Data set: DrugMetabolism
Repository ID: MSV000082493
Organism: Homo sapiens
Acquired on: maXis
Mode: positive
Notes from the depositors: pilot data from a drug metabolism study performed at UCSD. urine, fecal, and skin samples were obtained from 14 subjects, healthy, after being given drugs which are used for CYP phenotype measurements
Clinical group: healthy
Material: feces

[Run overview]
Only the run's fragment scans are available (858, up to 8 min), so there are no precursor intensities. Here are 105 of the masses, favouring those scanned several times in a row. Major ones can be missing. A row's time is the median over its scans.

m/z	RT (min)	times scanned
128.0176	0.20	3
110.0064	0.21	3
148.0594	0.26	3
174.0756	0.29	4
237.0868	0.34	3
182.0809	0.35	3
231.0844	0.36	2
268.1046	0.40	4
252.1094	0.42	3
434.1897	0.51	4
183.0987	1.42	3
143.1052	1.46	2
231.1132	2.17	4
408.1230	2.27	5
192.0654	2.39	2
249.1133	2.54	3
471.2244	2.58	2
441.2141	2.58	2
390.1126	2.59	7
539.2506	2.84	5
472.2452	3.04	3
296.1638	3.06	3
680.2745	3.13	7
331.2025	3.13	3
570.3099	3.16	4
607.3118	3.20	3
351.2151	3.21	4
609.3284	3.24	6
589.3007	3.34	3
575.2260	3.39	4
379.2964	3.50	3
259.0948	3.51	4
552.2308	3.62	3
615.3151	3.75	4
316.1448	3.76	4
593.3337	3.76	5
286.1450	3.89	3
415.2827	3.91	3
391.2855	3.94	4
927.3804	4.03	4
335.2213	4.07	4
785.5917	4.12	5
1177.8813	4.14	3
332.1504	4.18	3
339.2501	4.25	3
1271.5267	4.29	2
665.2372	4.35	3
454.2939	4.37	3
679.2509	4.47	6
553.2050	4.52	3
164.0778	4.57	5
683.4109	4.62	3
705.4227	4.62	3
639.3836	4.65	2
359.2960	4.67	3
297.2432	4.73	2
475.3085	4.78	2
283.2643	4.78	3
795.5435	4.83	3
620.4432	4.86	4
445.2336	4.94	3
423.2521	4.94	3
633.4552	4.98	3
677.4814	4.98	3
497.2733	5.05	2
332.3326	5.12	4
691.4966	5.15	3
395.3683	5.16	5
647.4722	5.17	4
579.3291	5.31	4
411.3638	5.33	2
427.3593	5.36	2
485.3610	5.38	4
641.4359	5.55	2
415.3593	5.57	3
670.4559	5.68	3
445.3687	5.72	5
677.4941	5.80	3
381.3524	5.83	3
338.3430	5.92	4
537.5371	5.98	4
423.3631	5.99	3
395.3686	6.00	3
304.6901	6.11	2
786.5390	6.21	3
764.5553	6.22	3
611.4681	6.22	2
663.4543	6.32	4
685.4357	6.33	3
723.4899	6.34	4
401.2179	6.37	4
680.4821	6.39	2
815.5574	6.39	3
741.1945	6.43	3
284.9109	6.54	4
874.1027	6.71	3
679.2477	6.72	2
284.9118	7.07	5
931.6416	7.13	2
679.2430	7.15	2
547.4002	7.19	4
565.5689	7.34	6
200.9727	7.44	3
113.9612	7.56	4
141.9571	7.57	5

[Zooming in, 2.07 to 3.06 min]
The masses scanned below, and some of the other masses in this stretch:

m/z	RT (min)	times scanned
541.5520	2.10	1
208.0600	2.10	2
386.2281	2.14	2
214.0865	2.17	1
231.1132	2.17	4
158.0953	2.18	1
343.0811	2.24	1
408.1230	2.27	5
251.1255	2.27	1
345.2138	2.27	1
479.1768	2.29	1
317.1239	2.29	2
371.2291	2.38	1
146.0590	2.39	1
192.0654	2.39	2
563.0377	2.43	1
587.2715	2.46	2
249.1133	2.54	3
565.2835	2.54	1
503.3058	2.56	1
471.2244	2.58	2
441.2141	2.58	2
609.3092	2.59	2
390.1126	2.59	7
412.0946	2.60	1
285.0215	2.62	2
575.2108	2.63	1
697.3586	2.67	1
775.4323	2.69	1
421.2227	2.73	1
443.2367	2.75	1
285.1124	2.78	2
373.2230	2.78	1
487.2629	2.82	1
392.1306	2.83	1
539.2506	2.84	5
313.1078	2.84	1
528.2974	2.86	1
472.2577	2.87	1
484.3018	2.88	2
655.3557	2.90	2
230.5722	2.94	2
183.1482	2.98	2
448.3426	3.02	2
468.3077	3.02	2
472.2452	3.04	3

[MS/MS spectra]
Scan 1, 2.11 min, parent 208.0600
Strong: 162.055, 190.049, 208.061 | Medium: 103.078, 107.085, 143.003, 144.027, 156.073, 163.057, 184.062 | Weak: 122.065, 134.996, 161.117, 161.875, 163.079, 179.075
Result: Likely formula C10H9NO4 ([M+H]+, ion C10H10NO4+). A better scan would help confirm this. Estimated probability 0.92.
Peaks: 208.061 precursor; 190.049 C10H8NO3+ loss of H2O; 162.055 C9H8NO2+ loss of CH2O2; 144.027 C5H6NO4+ loss of C5H4

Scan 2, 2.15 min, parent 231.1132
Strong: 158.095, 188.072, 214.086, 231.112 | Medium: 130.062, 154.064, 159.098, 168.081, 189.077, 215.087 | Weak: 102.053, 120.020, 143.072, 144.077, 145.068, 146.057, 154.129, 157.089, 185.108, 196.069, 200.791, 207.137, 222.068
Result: [M+H]+ of C13H14N2O2. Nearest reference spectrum Tetrahydroharman-3-carboxylic acid, CC1NC(C(=O)O)Cc2c1[nH]c1ccccc21; the fit is partial, so an isomer is as likely. (Alkaloids and derivatives > Harmala alkaloids).
Peaks: 231.112 precursor; 214.086 C13H12NO2+ loss of NH3; 188.072 C11H10NO2+ loss of C2H5N; 168.081 C12H10N+ loss of CH5NO2; 158.095 C11H12N+ loss of C2H3NO2; 154.064 C11H8N+ loss of C2H7NO2; 102.053 C4H8NO2+ loss of C9H7N

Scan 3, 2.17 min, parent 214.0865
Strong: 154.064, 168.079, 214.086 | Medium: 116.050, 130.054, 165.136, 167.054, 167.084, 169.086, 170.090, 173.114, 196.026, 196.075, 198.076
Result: Comes out with scan 2, and the two masses fit one molecule, C13H14N2O2, as [M+H]+ there and [M+H-NH3]+ here. So this ion is probably C13H12NO2+.
Peaks: 214.086 precursor; 196.075 C13H10NO+ loss of H2O; 168.079 C12H10N+ loss of CH2O2; 154.064 C11H8N+ loss of C2H4O2; 116.050 C8H6N+ loss of C5H6O2

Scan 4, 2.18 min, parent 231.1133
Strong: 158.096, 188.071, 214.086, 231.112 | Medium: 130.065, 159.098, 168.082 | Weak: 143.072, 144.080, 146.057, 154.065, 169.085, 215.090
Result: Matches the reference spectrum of Tetrahydroharman-3-carboxylic acid. Formula C13H14N2O2, ion [M+H]+, structure CC1NC(C(=O)O)Cc2c1[nH]c1ccccc21.
Peaks: 231.112 precursor; 214.086 C13H12NO2+ loss of NH3; 188.071 C11H10NO2+ loss of C2H5N; 158.096 C11H12N+ loss of C2H3NO2; 154.065 C11H8N+ loss of C2H7NO2; 144.080 C10H10N+ loss of C3H5NO2; 130.065 C9H8N+ indolylmethyl (quinolinium)

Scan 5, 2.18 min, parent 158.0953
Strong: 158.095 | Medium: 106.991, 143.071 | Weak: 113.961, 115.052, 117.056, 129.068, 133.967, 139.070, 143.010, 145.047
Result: Best ion formula, uncertain: C11H12N+. A better scan would help confirm this.

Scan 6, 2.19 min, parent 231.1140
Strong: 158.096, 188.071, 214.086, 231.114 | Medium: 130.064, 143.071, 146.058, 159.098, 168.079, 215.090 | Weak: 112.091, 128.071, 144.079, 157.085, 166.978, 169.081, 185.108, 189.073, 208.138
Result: Tetrahydroharman-3-carboxylic acid, C13H14N2O2, [M+H]+, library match (level 2). SMILES CC1NC(C(=O)O)Cc2c1[nH]c1ccccc21. Class: Harmala alkaloids.
Peaks: 231.114 precursor; 214.086 C13H12NO2+ loss of NH3; 188.071 C11H10NO2+ loss of C2H5N; 185.108 C12H13N2+ loss of CH2O2; 168.079 C12H10N+ loss of CH5NO2; 158.096 C11H12N+ loss of C2H3NO2; 146.058 C9H8NO+ loss of C4H7NO; 144.079 C10H10N+ loss of C3H5NO2; 130.064 C9H8N+ indolylmethyl (quinolinium)

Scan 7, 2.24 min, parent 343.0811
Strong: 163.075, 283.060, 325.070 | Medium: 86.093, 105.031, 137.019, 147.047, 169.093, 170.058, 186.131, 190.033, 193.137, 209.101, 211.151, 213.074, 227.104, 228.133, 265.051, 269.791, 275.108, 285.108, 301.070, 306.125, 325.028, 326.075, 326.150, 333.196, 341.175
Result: Best ion formula, uncertain: C18H15O7+. Estimated probability 0.51.
Peaks: 325.070 C18H13O6+ loss of H2O; 301.070 C16H13O6+ loss of C2H2O; 283.060 C16H11O5+ loss of C2H4O2; 227.104 C15H15O2+ loss of C3O5; 163.075 C10H11O2+ loss of C8H4O5

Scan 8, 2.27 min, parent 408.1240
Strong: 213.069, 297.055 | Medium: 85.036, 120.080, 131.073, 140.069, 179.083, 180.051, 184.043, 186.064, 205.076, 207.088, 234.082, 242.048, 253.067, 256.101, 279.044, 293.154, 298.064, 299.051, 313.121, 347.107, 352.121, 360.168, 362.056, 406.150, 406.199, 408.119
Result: Ranked ion formulas (unconfirmed): C14H22N3O11+ 0.18; C18H22N3O6S+ 0.11.

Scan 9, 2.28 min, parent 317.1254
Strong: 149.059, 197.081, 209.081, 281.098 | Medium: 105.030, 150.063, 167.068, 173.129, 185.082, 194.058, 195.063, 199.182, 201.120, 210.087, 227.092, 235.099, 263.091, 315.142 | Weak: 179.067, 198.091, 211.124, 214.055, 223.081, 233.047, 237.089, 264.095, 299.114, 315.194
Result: Ion formula C14H21O8+; adduct and structure open. Possibly formed in the source. Estimated probability 0.98.
Peaks: 281.098 C14H17O6+ loss of 2 H2O; 263.091 C14H15O5+ loss of 3 H2O; 227.092 C11H15O5+ loss of C3H6O3; 209.081 C11H13O4+ loss of C3H8O4; 197.081 C10H13O4+ loss of C4H8O4; 185.082 C9H13O4+ loss of C5H8O4; 167.068 C9H11O3+ loss of C5H10O5; 149.059 C9H9O2+ loss of C5H12O6

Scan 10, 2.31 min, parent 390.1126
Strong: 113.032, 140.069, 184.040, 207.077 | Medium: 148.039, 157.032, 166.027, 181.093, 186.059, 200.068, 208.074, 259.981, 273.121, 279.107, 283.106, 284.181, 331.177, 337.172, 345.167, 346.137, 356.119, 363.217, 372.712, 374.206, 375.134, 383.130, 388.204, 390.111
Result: Tentatively cefprozil, CC=CC1=C(C(=O)O)N2C(=O)C(NC(=O)C(N)c3ccc(O)cc3)C2SC1 or a related isomer (C18H19N3O5S, [M+H]+). Estimated probability 0.56. Likely class: Lactams.
Peaks: 390.111 precursor; 356.119 C18H18N3O5+ loss of H2S; 346.137 C17H20N3O5+ loss of CS; 283.106 C16H15N2O3+ loss of C2H5NO2S; 273.121 C15H17N2O3+ loss of C3H3NO2S; 186.059 C8H12NO2S+; 157.032 C7H9O2S+; 148.039 C8H6NO2+; 140.069 C7H10NO2+

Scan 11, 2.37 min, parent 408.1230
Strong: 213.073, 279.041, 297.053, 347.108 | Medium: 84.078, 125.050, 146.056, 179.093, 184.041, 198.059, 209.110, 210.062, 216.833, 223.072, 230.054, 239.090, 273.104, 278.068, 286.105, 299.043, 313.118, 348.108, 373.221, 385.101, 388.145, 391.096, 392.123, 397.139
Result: Best ion formula, uncertain: C18H22N3O6S+. Another ion of the same compound would help confirm this. Estimated probability 0.60.
Peaks: 391.096 C18H19N2O6S+ loss of NH3; 347.108 C17H19N2O4S+ loss of CH3NO2; 297.053 C12H13N2O5S+ loss of C6H9NO; 278.068 C10H16NO6S+ loss of C8H6N2; 230.054 C11H8N3O3+ loss of C7H14O3S; 209.110 C11H17N2S+ loss of C7H5NO6; 198.059 C9H12NO2S+; 184.041 C8H10NO2S+; 146.056 C4H8N3O3+

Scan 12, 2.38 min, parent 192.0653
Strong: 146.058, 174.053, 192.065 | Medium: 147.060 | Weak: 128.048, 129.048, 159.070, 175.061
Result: [M+H]+ of C10H9NO3, probably (2-oxo-2,3-dihydro-1H-indol-3-yl)acetic acid, O=C(O)CC1C(O)=Nc2ccccc21. Estimated probability 0.78.
Peaks: 192.065 precursor; 174.053 C10H8NO2+ loss of H2O; 146.058 C9H8NO+ loss of CH2O2
Possible structures for C10H9NO3 [M+H]+ (probability): (2-oxo-2,3-dihydro-1H-indol-3-yl)acetic acid, O=C(O)CC1C(O)=Nc2ccccc21 0.78; 4-hydroxy-1,2-dihydroquinoline-2-carboxylic acid, O=C(O)C1C=C(O)c2ccccc2N1 0.03; other 0.19

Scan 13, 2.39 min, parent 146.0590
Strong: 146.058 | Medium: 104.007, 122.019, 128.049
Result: Best ion formula, uncertain: C9H8NO+. Possibly formed in the source. Estimated probability 0.52.
Peaks: 146.058 precursor; 128.049 C9H6N+ loss of H2O

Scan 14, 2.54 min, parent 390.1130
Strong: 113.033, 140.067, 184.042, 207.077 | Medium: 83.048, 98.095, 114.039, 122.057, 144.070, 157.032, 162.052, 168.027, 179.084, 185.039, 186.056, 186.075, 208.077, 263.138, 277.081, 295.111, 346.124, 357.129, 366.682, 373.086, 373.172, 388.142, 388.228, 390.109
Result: Likely cefprozil, CC=CC1=C(C(=O)O)N2C(=O)C(NC(=O)C(N)c3ccc(O)cc3)C2SC1 or a close isomer (C18H19N3O5S, [M+H]+). Estimated probability 0.73.
Peaks: 390.109 precursor; 373.086 C18H17N2O5S+ loss of NH3; 186.075 C8H12NO4+; 186.056 C8H12NO2S+; 184.042 C8H10NO2S+; 168.027 C7H6NO4+; 157.032 C7H9O2S+; 113.033 C4H5N2O2+; 98.095 C6H12N+; 83.048 C5H7O+

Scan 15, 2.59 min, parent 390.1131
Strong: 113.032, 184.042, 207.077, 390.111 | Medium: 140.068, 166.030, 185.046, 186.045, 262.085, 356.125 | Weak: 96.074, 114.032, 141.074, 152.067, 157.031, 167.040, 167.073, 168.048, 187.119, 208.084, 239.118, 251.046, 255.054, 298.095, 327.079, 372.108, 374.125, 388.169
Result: Level 3: C18H19N3O5S | [M+H]+ | cefprozil or isomer | CC=CC1=C(C(=O)O)N2C(=O)C(NC(=O)C(N)c3ccc(O)cc3)C2SC1. Class: Lactams.
Peaks: 390.111 precursor; 356.125 C18H18N3O5+ loss of H2S; 184.042 C8H10NO2S+; 166.030 C8H8NOS+; 157.031 C7H9O2S+; 113.032 C4H5N2O2+

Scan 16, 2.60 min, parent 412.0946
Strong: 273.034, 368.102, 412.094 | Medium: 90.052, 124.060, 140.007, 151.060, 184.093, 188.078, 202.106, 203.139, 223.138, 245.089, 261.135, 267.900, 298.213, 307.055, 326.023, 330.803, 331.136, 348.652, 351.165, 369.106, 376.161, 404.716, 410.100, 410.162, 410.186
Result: Elutes with scan 14, and together they fit one molecule, C18H19N3O5S, as [M+H]+ there and [M+Na]+ here. Tentatively cefprozil, CC=CC1=C(C(=O)O)N2C(=O)C(NC(=O)C(N)c3ccc(O)cc3)C2SC1 or a related isomer (C18H19N3O5S, [M+Na]+). Another ion of the same compound would help confirm this. Estimated probability 0.70.
Peaks: 412.094 precursor; 368.102 C17H19N3NaO3S+ loss of CO2; 261.135 C16H18N2Na+ loss of C2HNO5S; 188.078 C8H11N3NaO+; 151.060 C5H11O5+; 124.060 C3H10NO4+

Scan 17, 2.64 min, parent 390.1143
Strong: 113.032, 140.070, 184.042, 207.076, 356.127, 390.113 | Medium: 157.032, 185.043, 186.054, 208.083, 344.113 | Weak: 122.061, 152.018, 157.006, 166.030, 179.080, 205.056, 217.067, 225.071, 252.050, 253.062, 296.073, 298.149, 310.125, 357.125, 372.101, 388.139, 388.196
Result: Tentative: cefprozil (C18H19N3O5S, [M+H]+), CC=CC1=C(C(=O)O)N2C(=O)C(NC(=O)C(N)c3ccc(O)cc3)C2SC1, or a close isomer. (Lactams).
Peaks: 390.113 precursor; 207.076 C10H11N2O3+ loss of C8H9NO2S; 184.042 C8H10NO2S+; 166.030 C8H8NOS+; 157.032 C7H9O2S+; 140.070 C7H10NO2+; 122.061 C4H12NOS+

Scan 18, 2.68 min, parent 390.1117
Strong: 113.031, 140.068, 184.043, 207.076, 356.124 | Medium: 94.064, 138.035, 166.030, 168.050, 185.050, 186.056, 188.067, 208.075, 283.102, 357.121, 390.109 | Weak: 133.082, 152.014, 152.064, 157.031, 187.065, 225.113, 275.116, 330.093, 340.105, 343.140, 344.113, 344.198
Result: C18H19N3O5S, [M+H]+: cefprozil or an isomer (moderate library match). CC=CC1=C(C(=O)O)N2C(=O)C(NC(=O)C(N)c3ccc(O)cc3)C2SC1. Belongs to Organoheterocyclic compounds > Lactams.
Peaks: 390.109 precursor; 356.124 C18H18N3O5+ loss of H2S; 207.076 C10H11N2O3+ loss of C8H9NO2S; 186.056 C8H12NO2S+; 184.043 C8H10NO2S+; 166.030 C8H8NOS+; 157.031 C7H9O2S+

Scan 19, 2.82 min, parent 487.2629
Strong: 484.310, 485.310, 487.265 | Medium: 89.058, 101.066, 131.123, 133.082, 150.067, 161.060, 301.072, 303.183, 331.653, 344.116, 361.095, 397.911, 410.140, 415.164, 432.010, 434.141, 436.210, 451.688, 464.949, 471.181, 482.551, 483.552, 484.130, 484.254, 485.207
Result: Small ions: 89.058 C4H9O2+.

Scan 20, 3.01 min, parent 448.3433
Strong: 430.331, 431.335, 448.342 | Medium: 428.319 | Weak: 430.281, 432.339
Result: Ion formula C27H46NO4+; adduct and structure open. Estimated probability 1.00. Likely class: Steroids and steroid derivatives.
Peaks: 448.342 precursor; 430.331 C27H44NO3+ loss of H2O

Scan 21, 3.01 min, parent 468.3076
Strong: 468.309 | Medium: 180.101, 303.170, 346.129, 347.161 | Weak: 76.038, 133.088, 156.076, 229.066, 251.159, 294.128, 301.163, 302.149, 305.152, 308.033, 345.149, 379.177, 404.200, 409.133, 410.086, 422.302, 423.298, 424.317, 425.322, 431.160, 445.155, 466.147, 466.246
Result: Mass differences fit CO2 to 424.317, CH2O2 to 422.302. Small ions: 76.038 C2H6NO2+.

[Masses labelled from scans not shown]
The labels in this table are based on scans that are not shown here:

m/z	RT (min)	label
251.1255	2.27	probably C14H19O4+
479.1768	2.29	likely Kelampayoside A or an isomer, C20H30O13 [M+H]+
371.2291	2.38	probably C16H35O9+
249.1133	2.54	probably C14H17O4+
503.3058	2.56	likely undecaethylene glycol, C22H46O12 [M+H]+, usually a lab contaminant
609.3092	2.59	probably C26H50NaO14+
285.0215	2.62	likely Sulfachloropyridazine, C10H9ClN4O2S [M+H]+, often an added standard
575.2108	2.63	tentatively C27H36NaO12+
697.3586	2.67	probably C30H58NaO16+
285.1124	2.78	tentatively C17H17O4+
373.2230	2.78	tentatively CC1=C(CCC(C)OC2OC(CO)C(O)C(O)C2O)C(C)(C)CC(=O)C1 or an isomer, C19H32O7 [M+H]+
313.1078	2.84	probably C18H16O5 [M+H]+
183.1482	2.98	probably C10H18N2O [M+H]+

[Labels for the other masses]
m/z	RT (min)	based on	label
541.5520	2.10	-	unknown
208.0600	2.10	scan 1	probably C10H9NO4 [M+H]+
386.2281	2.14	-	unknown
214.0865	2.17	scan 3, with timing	probably [M+H-NH3]+ of the molecule that gives 231.1132 (putatively Tetrahydroharman-3-carboxylic acid)
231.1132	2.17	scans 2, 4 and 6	putatively Tetrahydroharman-3-carboxylic acid, C13H14N2O2 [M+H]+
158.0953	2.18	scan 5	tentatively C11H12N+
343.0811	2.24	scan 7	tentatively C18H15O7+
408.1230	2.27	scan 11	tentatively C18H22N3O6S+
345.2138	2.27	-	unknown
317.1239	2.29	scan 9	C14H21O8+
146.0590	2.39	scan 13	tentatively C9H8NO+
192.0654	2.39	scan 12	likely (2-oxo-2,3-dihydro-1H-indol-3-yl)acetic acid, C10H9NO3 [M+H]+
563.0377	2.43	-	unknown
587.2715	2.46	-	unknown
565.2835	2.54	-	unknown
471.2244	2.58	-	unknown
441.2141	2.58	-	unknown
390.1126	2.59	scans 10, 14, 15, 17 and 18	likely cefprozil or an isomer, C18H19N3O5S [M+H]+
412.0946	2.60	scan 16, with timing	probably [M+Na]+ of the molecule that gives 390.1126 (likely cefprozil or an isomer)
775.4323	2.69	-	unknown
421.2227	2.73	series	probably an ethoxylated polymer, one of a series with steps of C2H4O
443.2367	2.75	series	probably an ethoxylated polymer, one of a series with steps of C2H4O
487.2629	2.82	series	probably an ethoxylated polymer, one of a series with steps of C2H4O
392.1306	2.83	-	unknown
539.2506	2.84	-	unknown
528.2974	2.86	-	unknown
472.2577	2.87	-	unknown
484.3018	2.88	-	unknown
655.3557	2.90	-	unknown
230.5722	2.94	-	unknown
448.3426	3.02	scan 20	C27H46NO4+
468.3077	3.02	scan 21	unknown
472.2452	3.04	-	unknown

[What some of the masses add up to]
- At 2.17 min, 2 masses probably come from one molecule, putatively Tetrahydroharman-3-carboxylic acid (C13H14N2O2): 231.1132 [M+H]+ and 214.0865 [M+H-NH3]+.
- At 2.59 min, 2 masses probably come from one molecule, likely cefprozil or an isomer (C18H19N3O5S): 390.1126 [M+H]+ and 412.0946 [M+Na]+.